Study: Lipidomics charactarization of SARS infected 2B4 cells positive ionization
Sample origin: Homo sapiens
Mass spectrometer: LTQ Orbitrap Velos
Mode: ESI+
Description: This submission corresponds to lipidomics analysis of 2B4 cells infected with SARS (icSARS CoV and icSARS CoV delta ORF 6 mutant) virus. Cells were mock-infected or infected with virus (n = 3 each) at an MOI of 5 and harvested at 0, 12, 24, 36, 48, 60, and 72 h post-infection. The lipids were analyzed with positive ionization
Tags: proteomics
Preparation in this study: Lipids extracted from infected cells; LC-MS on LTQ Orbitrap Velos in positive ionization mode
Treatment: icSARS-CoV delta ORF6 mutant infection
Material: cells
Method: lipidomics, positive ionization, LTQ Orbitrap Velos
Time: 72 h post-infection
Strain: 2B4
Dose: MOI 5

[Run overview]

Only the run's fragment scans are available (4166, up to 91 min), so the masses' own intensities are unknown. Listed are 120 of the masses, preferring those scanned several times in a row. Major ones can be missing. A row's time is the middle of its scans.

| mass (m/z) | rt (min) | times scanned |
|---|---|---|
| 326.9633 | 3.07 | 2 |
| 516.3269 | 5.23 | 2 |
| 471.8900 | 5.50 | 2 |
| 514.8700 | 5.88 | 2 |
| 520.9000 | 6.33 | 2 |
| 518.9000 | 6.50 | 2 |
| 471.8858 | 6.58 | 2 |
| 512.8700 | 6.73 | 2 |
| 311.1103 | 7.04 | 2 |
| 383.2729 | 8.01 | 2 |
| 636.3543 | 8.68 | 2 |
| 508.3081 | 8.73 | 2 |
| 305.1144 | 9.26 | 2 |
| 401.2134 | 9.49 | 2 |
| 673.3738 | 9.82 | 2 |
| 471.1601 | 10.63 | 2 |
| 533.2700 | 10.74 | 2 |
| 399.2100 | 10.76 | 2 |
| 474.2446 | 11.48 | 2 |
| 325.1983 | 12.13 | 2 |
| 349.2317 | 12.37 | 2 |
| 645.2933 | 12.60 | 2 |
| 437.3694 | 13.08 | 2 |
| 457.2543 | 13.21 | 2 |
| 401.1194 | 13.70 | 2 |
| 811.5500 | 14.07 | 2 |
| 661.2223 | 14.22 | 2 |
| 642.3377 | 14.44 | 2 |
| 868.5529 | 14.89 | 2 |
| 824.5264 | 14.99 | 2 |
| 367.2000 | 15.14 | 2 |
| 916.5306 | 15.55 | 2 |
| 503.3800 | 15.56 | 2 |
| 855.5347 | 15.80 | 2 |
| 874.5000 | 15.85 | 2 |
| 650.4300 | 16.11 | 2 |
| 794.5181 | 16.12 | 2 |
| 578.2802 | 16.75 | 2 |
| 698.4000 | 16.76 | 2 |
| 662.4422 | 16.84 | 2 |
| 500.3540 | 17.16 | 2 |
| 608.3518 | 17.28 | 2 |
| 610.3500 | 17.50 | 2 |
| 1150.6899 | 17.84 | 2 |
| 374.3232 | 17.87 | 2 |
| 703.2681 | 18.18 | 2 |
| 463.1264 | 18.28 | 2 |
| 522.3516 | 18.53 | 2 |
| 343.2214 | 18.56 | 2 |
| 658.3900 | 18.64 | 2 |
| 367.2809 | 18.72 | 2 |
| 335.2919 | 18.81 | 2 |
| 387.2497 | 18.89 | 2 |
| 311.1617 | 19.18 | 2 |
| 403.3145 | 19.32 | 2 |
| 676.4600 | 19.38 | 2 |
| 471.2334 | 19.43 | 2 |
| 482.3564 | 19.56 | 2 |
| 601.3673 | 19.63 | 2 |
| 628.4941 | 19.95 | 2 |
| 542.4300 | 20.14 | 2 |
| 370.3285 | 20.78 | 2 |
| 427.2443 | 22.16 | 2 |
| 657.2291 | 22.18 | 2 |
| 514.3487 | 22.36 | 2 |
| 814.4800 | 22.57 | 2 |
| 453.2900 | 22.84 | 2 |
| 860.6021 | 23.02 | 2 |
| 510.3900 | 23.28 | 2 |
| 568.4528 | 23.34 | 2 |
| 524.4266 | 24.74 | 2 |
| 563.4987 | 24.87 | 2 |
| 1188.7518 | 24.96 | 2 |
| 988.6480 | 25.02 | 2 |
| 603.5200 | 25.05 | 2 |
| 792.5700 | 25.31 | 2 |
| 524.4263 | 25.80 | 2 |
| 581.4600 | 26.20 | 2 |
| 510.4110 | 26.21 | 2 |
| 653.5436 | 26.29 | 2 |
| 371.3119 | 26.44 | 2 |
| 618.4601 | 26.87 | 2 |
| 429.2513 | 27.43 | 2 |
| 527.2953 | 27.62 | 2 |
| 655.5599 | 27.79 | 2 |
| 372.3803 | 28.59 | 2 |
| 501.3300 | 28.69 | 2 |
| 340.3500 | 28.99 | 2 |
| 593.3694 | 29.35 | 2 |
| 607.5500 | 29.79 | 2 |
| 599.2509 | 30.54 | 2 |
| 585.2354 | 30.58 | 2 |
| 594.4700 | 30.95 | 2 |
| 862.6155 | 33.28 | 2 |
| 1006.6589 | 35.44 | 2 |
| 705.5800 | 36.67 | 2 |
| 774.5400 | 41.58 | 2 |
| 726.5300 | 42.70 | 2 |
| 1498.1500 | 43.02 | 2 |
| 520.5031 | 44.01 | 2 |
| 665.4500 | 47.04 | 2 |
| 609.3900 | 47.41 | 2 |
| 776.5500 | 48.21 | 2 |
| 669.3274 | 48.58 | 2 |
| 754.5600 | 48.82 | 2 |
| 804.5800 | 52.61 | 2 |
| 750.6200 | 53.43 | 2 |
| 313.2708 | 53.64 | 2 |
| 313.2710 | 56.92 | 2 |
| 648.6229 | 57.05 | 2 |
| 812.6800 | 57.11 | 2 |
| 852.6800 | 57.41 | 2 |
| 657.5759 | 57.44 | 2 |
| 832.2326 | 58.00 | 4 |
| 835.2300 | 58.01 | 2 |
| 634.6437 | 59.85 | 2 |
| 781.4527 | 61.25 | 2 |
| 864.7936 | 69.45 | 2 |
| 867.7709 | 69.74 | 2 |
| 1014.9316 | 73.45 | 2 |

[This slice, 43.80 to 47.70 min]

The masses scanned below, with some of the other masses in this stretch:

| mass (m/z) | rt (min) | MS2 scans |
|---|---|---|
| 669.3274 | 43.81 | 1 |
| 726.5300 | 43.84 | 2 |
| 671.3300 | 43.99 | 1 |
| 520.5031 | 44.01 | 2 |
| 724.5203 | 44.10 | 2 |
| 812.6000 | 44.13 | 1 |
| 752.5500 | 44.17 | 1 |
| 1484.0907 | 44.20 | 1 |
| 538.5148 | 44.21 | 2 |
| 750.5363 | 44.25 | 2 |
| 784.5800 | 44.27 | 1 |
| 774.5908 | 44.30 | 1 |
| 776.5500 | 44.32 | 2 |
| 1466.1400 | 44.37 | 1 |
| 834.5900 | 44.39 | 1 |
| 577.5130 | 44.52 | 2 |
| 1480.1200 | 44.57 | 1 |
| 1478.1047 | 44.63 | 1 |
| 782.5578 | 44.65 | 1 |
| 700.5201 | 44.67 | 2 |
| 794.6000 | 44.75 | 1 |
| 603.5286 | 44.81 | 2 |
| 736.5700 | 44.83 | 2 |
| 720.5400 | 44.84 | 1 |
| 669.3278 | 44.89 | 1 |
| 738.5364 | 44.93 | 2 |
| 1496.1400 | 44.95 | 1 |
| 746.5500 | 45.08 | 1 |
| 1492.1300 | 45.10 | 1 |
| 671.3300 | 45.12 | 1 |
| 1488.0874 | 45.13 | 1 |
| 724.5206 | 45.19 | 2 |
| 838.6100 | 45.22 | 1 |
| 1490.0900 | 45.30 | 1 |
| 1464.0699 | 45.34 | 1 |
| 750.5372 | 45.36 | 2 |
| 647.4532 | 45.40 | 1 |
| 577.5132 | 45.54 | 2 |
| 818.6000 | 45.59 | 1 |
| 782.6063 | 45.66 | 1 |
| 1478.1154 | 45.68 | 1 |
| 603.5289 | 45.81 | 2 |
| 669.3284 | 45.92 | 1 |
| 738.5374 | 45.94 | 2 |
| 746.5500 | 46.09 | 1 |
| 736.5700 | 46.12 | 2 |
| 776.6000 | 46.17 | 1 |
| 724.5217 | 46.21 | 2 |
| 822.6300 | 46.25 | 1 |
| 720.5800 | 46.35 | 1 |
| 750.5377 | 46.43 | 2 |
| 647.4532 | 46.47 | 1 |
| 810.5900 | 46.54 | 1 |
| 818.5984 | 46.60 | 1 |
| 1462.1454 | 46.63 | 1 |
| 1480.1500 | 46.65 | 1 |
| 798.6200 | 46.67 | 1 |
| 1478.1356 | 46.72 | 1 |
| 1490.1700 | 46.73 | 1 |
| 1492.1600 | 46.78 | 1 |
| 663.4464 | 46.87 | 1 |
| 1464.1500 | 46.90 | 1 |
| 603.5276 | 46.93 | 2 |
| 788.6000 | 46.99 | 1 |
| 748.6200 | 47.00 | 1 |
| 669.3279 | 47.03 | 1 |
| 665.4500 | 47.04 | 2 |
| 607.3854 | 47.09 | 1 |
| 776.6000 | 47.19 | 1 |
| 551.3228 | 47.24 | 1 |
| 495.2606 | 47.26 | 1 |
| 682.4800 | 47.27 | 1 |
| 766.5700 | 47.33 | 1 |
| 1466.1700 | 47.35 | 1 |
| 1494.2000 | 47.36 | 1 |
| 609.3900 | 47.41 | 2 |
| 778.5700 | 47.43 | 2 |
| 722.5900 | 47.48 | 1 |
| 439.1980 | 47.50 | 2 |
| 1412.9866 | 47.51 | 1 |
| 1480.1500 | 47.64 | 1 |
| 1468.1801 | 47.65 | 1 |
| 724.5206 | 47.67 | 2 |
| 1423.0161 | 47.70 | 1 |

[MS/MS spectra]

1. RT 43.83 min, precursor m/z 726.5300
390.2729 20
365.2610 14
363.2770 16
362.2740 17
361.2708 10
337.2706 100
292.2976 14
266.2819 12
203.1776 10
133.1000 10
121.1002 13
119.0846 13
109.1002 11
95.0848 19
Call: By mass alone: 133.1000 C10H13+, 121.1002 C9H13+, 119.0846 C9H11+, 109.1002 C8H13+, 95.0848 C7H11+.

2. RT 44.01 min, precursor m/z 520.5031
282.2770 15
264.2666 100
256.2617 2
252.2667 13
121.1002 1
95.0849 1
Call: Peaks explained: 282.2770 C18H36NO+, 264.2666 C18H34N+. Level 3: Cer 18:1;O2/16:0 | C34H67NO3 | [M+H-H2O]+.

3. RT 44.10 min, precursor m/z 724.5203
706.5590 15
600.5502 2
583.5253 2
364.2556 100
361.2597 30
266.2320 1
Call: The ion is C41H75NO7P+.

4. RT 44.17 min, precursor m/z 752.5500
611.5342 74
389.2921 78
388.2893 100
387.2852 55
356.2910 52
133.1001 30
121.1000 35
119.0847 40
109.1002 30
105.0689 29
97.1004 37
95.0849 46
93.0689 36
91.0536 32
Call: Mass differences fit C2H8NO4P to 611.5342. Tentative composition C43H79NO7P+. This scan alone may not settle the call.

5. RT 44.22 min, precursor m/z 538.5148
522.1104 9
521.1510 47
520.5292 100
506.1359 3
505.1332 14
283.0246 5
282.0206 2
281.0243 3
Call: Tentative composition C34H68NO3+. This scan alone may not settle the call. Some main peaks are unassigned, so the spectrum may be mixed.

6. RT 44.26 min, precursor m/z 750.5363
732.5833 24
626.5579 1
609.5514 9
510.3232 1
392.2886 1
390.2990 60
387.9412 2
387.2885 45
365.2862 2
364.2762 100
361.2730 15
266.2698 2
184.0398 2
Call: The ion is C43H77NO7P+. This scan alone may not settle the call.

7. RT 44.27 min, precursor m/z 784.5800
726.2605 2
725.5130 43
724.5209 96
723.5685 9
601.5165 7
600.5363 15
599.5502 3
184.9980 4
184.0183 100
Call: Fragments: 724.5209 C41H75NO7P+, 184.9980 C7H6O4P+. Tentative composition C44H83NO8P+.

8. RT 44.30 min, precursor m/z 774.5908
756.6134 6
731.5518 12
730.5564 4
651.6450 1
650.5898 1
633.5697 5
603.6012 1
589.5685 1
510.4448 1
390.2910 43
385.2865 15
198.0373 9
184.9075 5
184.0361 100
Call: Tentative composition C43H85NO8P+. This scan alone may not settle the call.

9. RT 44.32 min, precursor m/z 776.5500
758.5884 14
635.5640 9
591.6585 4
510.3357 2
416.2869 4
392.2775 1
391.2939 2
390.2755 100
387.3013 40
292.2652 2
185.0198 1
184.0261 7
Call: Tentative composition C45H79NO7P+. This scan alone may not settle the call.

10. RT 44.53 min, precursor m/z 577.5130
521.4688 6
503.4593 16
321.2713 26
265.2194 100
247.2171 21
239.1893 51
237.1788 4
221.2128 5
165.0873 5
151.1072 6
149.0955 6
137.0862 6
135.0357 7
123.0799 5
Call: The ion is C37H69O4+. This scan alone may not settle the call.

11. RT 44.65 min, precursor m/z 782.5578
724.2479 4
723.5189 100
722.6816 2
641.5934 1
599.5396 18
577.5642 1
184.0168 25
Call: Tentative composition C42H82NNaO8P+. This scan alone may not settle the call.

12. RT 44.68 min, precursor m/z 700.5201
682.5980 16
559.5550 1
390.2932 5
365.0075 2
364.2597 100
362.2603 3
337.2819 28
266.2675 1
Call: The ion is C39H75NO7P+. Class: Glycerophospholipids. This scan alone may not settle the call.

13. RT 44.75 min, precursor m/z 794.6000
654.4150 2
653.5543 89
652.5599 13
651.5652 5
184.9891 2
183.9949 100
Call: Tentative composition C46H85NO7P+. This scan alone may not settle the call.

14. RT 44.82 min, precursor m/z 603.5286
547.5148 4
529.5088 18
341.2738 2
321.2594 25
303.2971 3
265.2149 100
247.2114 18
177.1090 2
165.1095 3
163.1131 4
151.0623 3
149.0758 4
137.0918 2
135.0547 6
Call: C39H71O4+; most likely C39H72O5 as [M+H-H2O]+. No structure assigned. This scan alone may not settle the call.

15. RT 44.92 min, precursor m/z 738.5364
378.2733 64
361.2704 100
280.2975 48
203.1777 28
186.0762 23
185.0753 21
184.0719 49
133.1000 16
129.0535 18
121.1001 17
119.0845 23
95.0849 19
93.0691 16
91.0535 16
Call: Fragment formulas: 378.2733 C19H41NO4P+, 361.2704 C23H37O3+, 280.2975 C19H38N+, 184.0719 C5H15NO4P+. The ion is C42H77NO7P+. Class: Glycerophospholipids.

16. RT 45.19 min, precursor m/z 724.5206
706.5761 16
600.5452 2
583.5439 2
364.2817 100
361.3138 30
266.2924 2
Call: The ion is C41H75NO7P+. This scan alone may not settle the call.

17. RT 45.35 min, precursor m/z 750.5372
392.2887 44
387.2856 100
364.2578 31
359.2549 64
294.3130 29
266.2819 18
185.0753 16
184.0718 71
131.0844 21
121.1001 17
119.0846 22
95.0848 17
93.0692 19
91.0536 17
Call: Assigned product ions: 387.2856 C25H39O3+, 359.2549 C23H35O3+, 184.0718 C5H15NO4P+. The ion is C43H77NO7P+. Class: Glycerophospholipids.

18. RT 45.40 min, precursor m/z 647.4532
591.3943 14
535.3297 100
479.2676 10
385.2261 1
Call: Peaks explained: 535.3297 C34H48O3P+, 479.2676 C30H40O3P+. [M+H]+ of C42H63O3P; probably Irgafos 168, CC(C)(C)c1ccc(OP(Oc2ccc(C(C)(C)C)cc2C(C)(C)C)Oc2ccc(C(C)(C)C)cc2C(C)(C)C)c(C(C)(C)C)c1 or a near isomer.
Structure candidates for C42H63O3P [M+H]+, most likely first:
- Irgafos 168, CC(C)(C)c1ccc(OP(Oc2ccc(C(C)(C)C)cc2C(C)(C)C)Oc2ccc(C(C)(C)C)cc2C(C)(C)C)c(C(C)(C)C)c1 (41%)
- other (59%)

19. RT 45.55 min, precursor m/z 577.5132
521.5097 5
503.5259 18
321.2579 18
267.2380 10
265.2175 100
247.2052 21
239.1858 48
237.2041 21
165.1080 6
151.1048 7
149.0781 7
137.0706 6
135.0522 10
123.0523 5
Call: Tentative composition C37H69O4+. This scan alone may not settle the call.

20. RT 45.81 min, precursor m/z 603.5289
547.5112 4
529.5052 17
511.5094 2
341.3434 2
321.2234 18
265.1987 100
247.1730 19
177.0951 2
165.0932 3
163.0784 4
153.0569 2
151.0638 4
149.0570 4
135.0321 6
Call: The ion is C39H71O4+. This scan alone may not settle the call.

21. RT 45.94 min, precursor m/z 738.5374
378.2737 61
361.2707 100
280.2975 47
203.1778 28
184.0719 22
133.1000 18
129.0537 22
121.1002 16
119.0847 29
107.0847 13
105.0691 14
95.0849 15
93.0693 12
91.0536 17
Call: Assigned product ions: 378.2737 C19H41NO4P+, 361.2707 C23H37O3+, 280.2975 C19H38N+, 203.1778 C15H23+, 129.0537 C6H9O3+, 119.0847 C9H11+. The ion is C42H77NO7P+.

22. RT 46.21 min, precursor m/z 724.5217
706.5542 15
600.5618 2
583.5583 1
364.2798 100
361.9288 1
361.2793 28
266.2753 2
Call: Tentative composition C41H75NO7P+. This scan alone may not settle the call.

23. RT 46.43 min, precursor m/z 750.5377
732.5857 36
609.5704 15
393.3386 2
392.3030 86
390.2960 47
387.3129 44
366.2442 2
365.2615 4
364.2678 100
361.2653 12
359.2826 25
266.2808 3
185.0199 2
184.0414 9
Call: Tentative composition C43H77NO7P+. This scan alone may not settle the call.

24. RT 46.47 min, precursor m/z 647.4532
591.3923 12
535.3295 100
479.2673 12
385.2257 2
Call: Mass differences fit C4H8 to 591.3923. Assigned ions: 591.3923 C38H56O3P+, 535.3295 C34H48O3P+, 479.2673 C30H40O3P+. [M+H]+ of C42H63O3P; probably Irgafos 168, CC(C)(C)c1ccc(OP(Oc2ccc(C(C)(C)C)cc2C(C)(C)C)Oc2ccc(C(C)(C)C)cc2C(C)(C)C)c(C(C)(C)C)c1 or a near isomer.
Structure candidates for C42H63O3P [M+H]+, most likely first:
- Irgafos 168, CC(C)(C)c1ccc(OP(Oc2ccc(C(C)(C)C)cc2C(C)(C)C)Oc2ccc(C(C)(C)C)cc2C(C)(C)C)c(C(C)(C)C)c1 (41%)
- other (59%)

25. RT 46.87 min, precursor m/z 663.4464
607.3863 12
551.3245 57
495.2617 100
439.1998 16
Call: Mass differences fit C4H8 to 607.3863. Assigned product ions: 551.3245 C34H48O4P+, 495.2617 C30H40O4P+, 439.1998 C26H32O4P+. [M+H]+ of C42H63O4P; probably Tris(2,4-di-tert-butylphenyl)phosphate, CC(C)(C)c1ccc(OP(=O)(Oc2ccc(C(C)(C)C)cc2C(C)(C)C)Oc2ccc(C(C)(C)C)cc2C(C)(C)C)c(C(C)(C)C)c1 or a near isomer.
Structure candidates for C42H63O4P [M+H]+, most likely first:
- Tris(2,4-di-tert-butylphenyl)phosphate, CC(C)(C)c1ccc(OP(=O)(Oc2ccc(C(C)(C)C)cc2C(C)(C)C)Oc2ccc(C(C)(C)C)cc2C(C)(C)C)c(C(C)(C)C)c1 (40%)
- tris(3,5-ditert-butylphenyl) phosphate, CC(C)(C)c1cc(OP(=O)(Oc2cc(C(C)(C)C)cc(C(C)(C)C)c2)Oc2cc(C(C)(C)C)cc(C(C)(C)C)c2)cc(C(C)(C)C)c1 (4%)
- other (56%)

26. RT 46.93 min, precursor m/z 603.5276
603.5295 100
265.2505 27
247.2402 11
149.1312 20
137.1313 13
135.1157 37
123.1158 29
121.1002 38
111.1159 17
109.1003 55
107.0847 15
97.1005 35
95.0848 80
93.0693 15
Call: Peaks explained: 121.1002 C9H13+, 109.1003 C8H13+, 95.0848 C7H11+. C39H71O4+; most likely C39H72O5 as [M+H-H2O]+. No structure assigned. Class: Glycerolipids.

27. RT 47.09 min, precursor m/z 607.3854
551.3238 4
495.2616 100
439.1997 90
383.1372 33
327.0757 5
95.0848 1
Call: Fragments: 551.3238 C34H48O4P+, 495.2616 C30H40O4P+, 439.1997 C26H32O4P+, 383.1372 C22H24O4P+, 327.0757 C18H16O4P+. C38H56O4P+; most likely C38H55O4P as [M+H]+. No structure assigned.
Structure candidates for C38H55O4P [M+H]+, most likely first:
- CC(C)(C)c1ccc(OP(=O)(Oc2ccc(C(C)(C)C)cc2C(C)(C)C)Oc2ccc(C(C)(C)C)cc2C(C)(C)C)cc1 (in silico) (16%)
- (2-tert-butylphenyl) bis(2,4-ditert-butylphenyl) phosphate, CC(C)(C)c1ccc(OP(=O)(Oc2ccccc2C(C)(C)C)Oc2ccc(C(C)(C)C)cc2C(C)(C)C)c(C(C)(C)C)c1 (4%)
- other (80%)

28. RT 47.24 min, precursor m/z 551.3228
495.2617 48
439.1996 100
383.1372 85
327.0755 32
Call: Mass differences fit C4H8 to 495.2617. Assigned product ions: 495.2617 C30H40O4P+, 439.1996 C26H32O4P+, 383.1372 C22H24O4P+. [M+H]+ of C34H47O4P; a weak lead is bis(2,4-ditert-butylphenyl) phenyl phosphate, CC(C)(C)c1ccc(OP(=O)(Oc2ccccc2)Oc2ccc(C(C)(C)C)cc2C(C)(C)C)c(C(C)(C)C)c1 or something close to it.
Structure candidates for C34H47O4P [M+H]+, most likely first:
- bis(2,4-ditert-butylphenyl) phenyl phosphate, CC(C)(C)c1ccc(OP(=O)(Oc2ccccc2)Oc2ccc(C(C)(C)C)cc2C(C)(C)C)c(C(C)(C)C)c1 (34%)
- other (66%)

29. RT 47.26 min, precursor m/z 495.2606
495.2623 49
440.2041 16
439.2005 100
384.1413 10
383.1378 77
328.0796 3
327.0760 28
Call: Fragment formulas: 439.2005 C26H32O4P+, 383.1378 C22H24O4P+. C30H40O4P+; most likely C30H39O4P as [M+H]+. No structure assigned.
Structure candidates for C30H39O4P [M+H]+, most likely first:
- tris(4-tert-butylphenyl) phosphate, CC(C)(C)c1ccc(OP(=O)(Oc2ccc(C(C)(C)C)cc2)Oc2ccc(C(C)(C)C)cc2)cc1 (50%)
- Tris(tert-butylphenyl) phosphate, CC(C)(C)c1ccccc1OP(=O)(Oc1ccccc1C(C)(C)C)Oc1ccccc1C(C)(C)C (9%)
- tris[4-(2-methylpropyl)phenyl] phosphate, CC(C)Cc1ccc(OP(=O)(Oc2ccc(CC(C)C)cc2)Oc2ccc(CC(C)C)cc2)cc1 (6%)
- other (35%)

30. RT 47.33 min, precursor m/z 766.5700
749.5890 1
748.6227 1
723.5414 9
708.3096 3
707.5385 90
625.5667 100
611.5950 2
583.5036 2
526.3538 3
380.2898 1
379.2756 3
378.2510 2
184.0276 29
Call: Tentative composition C44H81NO7P+. This scan alone may not settle the call.

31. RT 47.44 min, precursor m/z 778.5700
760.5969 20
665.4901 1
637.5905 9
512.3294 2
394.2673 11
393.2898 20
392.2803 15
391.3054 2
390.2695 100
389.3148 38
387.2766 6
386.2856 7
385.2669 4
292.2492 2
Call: The ion is C45H81NO7P+. This scan alone may not settle the call.

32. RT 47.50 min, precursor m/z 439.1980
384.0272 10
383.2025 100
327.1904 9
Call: Tentative composition C26H32O4P+. This scan alone may not settle the call. Some main peaks are unassigned, so the spectrum may be mixed.

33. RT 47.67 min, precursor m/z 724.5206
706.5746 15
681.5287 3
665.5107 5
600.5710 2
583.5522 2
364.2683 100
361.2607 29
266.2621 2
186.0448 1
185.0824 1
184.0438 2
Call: Tentative composition C41H75NO7P+. This scan alone may not settle the call.

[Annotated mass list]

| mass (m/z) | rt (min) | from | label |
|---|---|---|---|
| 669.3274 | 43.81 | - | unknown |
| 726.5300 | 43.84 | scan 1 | unknown |
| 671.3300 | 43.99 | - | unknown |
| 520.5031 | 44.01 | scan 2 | Cer 18:1;O2/16:0, C34H67NO3 [M+H-H2O]+ |
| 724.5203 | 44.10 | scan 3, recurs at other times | probably C41H75NO7P+ (perhaps background, or a peak's tail) |
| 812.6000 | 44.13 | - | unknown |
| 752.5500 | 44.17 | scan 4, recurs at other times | tentatively C43H79NO7P+ (perhaps background, or a peak's tail) |
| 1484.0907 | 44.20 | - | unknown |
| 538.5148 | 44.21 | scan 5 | tentatively C34H68NO3+ (the spectrum may be mixed) |
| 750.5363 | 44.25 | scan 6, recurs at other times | probably C43H77NO7P+ (perhaps background, or a peak's tail) |
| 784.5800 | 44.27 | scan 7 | tentatively C44H83NO8P+ |
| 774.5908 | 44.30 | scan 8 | tentatively C43H85NO8P+ |
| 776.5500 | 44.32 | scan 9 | tentatively C45H79NO7P+ |
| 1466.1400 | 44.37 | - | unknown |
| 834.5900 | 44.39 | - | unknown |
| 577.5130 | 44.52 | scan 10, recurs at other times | probably C37H69O4+ (perhaps background, or a peak's tail) |
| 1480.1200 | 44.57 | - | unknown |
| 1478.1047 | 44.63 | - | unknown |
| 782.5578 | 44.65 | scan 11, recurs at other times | tentatively C42H82NNaO8P+ (perhaps background, or a peak's tail) |
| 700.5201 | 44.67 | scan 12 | probably C39H75NO7P+ |
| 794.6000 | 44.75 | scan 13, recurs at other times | tentatively C46H85NO7P+ (perhaps background, or a peak's tail) |
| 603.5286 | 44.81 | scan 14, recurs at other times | probably C39H72O5 [M+H-H2O]+ (perhaps background, or a peak's tail) |
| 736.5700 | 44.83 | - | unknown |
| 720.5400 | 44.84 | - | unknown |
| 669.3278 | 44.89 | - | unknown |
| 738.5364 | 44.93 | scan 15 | C42H77NO7P+ |
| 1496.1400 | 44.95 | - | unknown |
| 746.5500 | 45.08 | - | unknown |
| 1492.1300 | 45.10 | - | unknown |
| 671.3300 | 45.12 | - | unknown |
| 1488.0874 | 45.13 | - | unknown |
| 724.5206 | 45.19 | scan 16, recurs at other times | probably C41H75NO7P+ (perhaps background, or a peak's tail) |
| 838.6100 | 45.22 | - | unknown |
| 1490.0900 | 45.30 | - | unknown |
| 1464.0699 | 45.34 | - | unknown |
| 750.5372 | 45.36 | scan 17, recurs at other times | C43H77NO7P+ (perhaps background, or a peak's tail) |
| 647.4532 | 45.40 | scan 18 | likely Irgafos 168 or an isomer, C42H63O3P [M+H]+, usually a lab contaminant |
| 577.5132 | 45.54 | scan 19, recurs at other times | tentatively C37H69O4+ (perhaps background, or a peak's tail) |
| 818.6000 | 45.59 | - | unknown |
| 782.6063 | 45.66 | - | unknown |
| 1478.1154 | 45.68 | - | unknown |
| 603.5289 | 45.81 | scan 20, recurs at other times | probably C39H71O4+ (perhaps background, or a peak's tail) |
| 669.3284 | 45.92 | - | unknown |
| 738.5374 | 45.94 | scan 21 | C42H77NO7P+ |
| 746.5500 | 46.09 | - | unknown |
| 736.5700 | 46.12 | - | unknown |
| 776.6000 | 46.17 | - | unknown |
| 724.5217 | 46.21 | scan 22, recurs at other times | tentatively C41H75NO7P+ (perhaps background, or a peak's tail) |
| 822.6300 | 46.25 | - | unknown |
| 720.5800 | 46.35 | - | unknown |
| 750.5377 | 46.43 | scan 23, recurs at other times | tentatively C43H77NO7P+ (perhaps background, or a peak's tail) |
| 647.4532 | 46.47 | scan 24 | likely Irgafos 168 or an isomer, C42H63O3P [M+H]+, usually a lab contaminant |
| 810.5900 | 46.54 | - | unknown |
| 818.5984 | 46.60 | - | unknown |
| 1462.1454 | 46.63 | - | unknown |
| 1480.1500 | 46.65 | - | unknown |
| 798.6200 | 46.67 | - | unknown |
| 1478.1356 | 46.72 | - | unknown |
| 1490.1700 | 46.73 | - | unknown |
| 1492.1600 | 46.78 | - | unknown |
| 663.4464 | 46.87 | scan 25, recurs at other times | likely Tris(2,4-di-tert-butylphenyl)phosphate or an isomer, C42H63O4P [M+H]+, usually a lab contaminant (perhaps background, or a peak's tail) |
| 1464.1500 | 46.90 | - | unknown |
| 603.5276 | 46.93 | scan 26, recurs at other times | probably C39H72O5 [M+H-H2O]+ (perhaps background, or a peak's tail) |
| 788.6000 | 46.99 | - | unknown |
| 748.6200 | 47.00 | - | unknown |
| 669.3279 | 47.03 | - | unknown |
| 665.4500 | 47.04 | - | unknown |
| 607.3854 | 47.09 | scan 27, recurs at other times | probably C38H55O4P [M+H]+ (perhaps background, or a peak's tail) |
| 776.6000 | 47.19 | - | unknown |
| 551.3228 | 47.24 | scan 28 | tentatively bis(2,4-ditert-butylphenyl) phenyl phosphate or an isomer, C34H47O4P [M+H]+, usually a lab contaminant |
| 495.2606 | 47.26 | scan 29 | probably C30H39O4P [M+H]+ |
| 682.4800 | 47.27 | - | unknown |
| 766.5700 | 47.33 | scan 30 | tentatively C44H81NO7P+ |
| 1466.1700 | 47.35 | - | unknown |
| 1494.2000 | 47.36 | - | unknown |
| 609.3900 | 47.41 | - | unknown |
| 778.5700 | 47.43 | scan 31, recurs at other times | probably C45H81NO7P+ (perhaps background, or a peak's tail) |
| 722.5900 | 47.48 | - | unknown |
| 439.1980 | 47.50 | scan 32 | tentatively C26H32O4P+ (the spectrum may be mixed) |
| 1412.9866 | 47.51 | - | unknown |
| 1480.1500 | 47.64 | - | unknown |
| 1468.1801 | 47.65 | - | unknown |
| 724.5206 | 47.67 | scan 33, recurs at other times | tentatively C41H75NO7P+ (perhaps background, or a peak's tail) |
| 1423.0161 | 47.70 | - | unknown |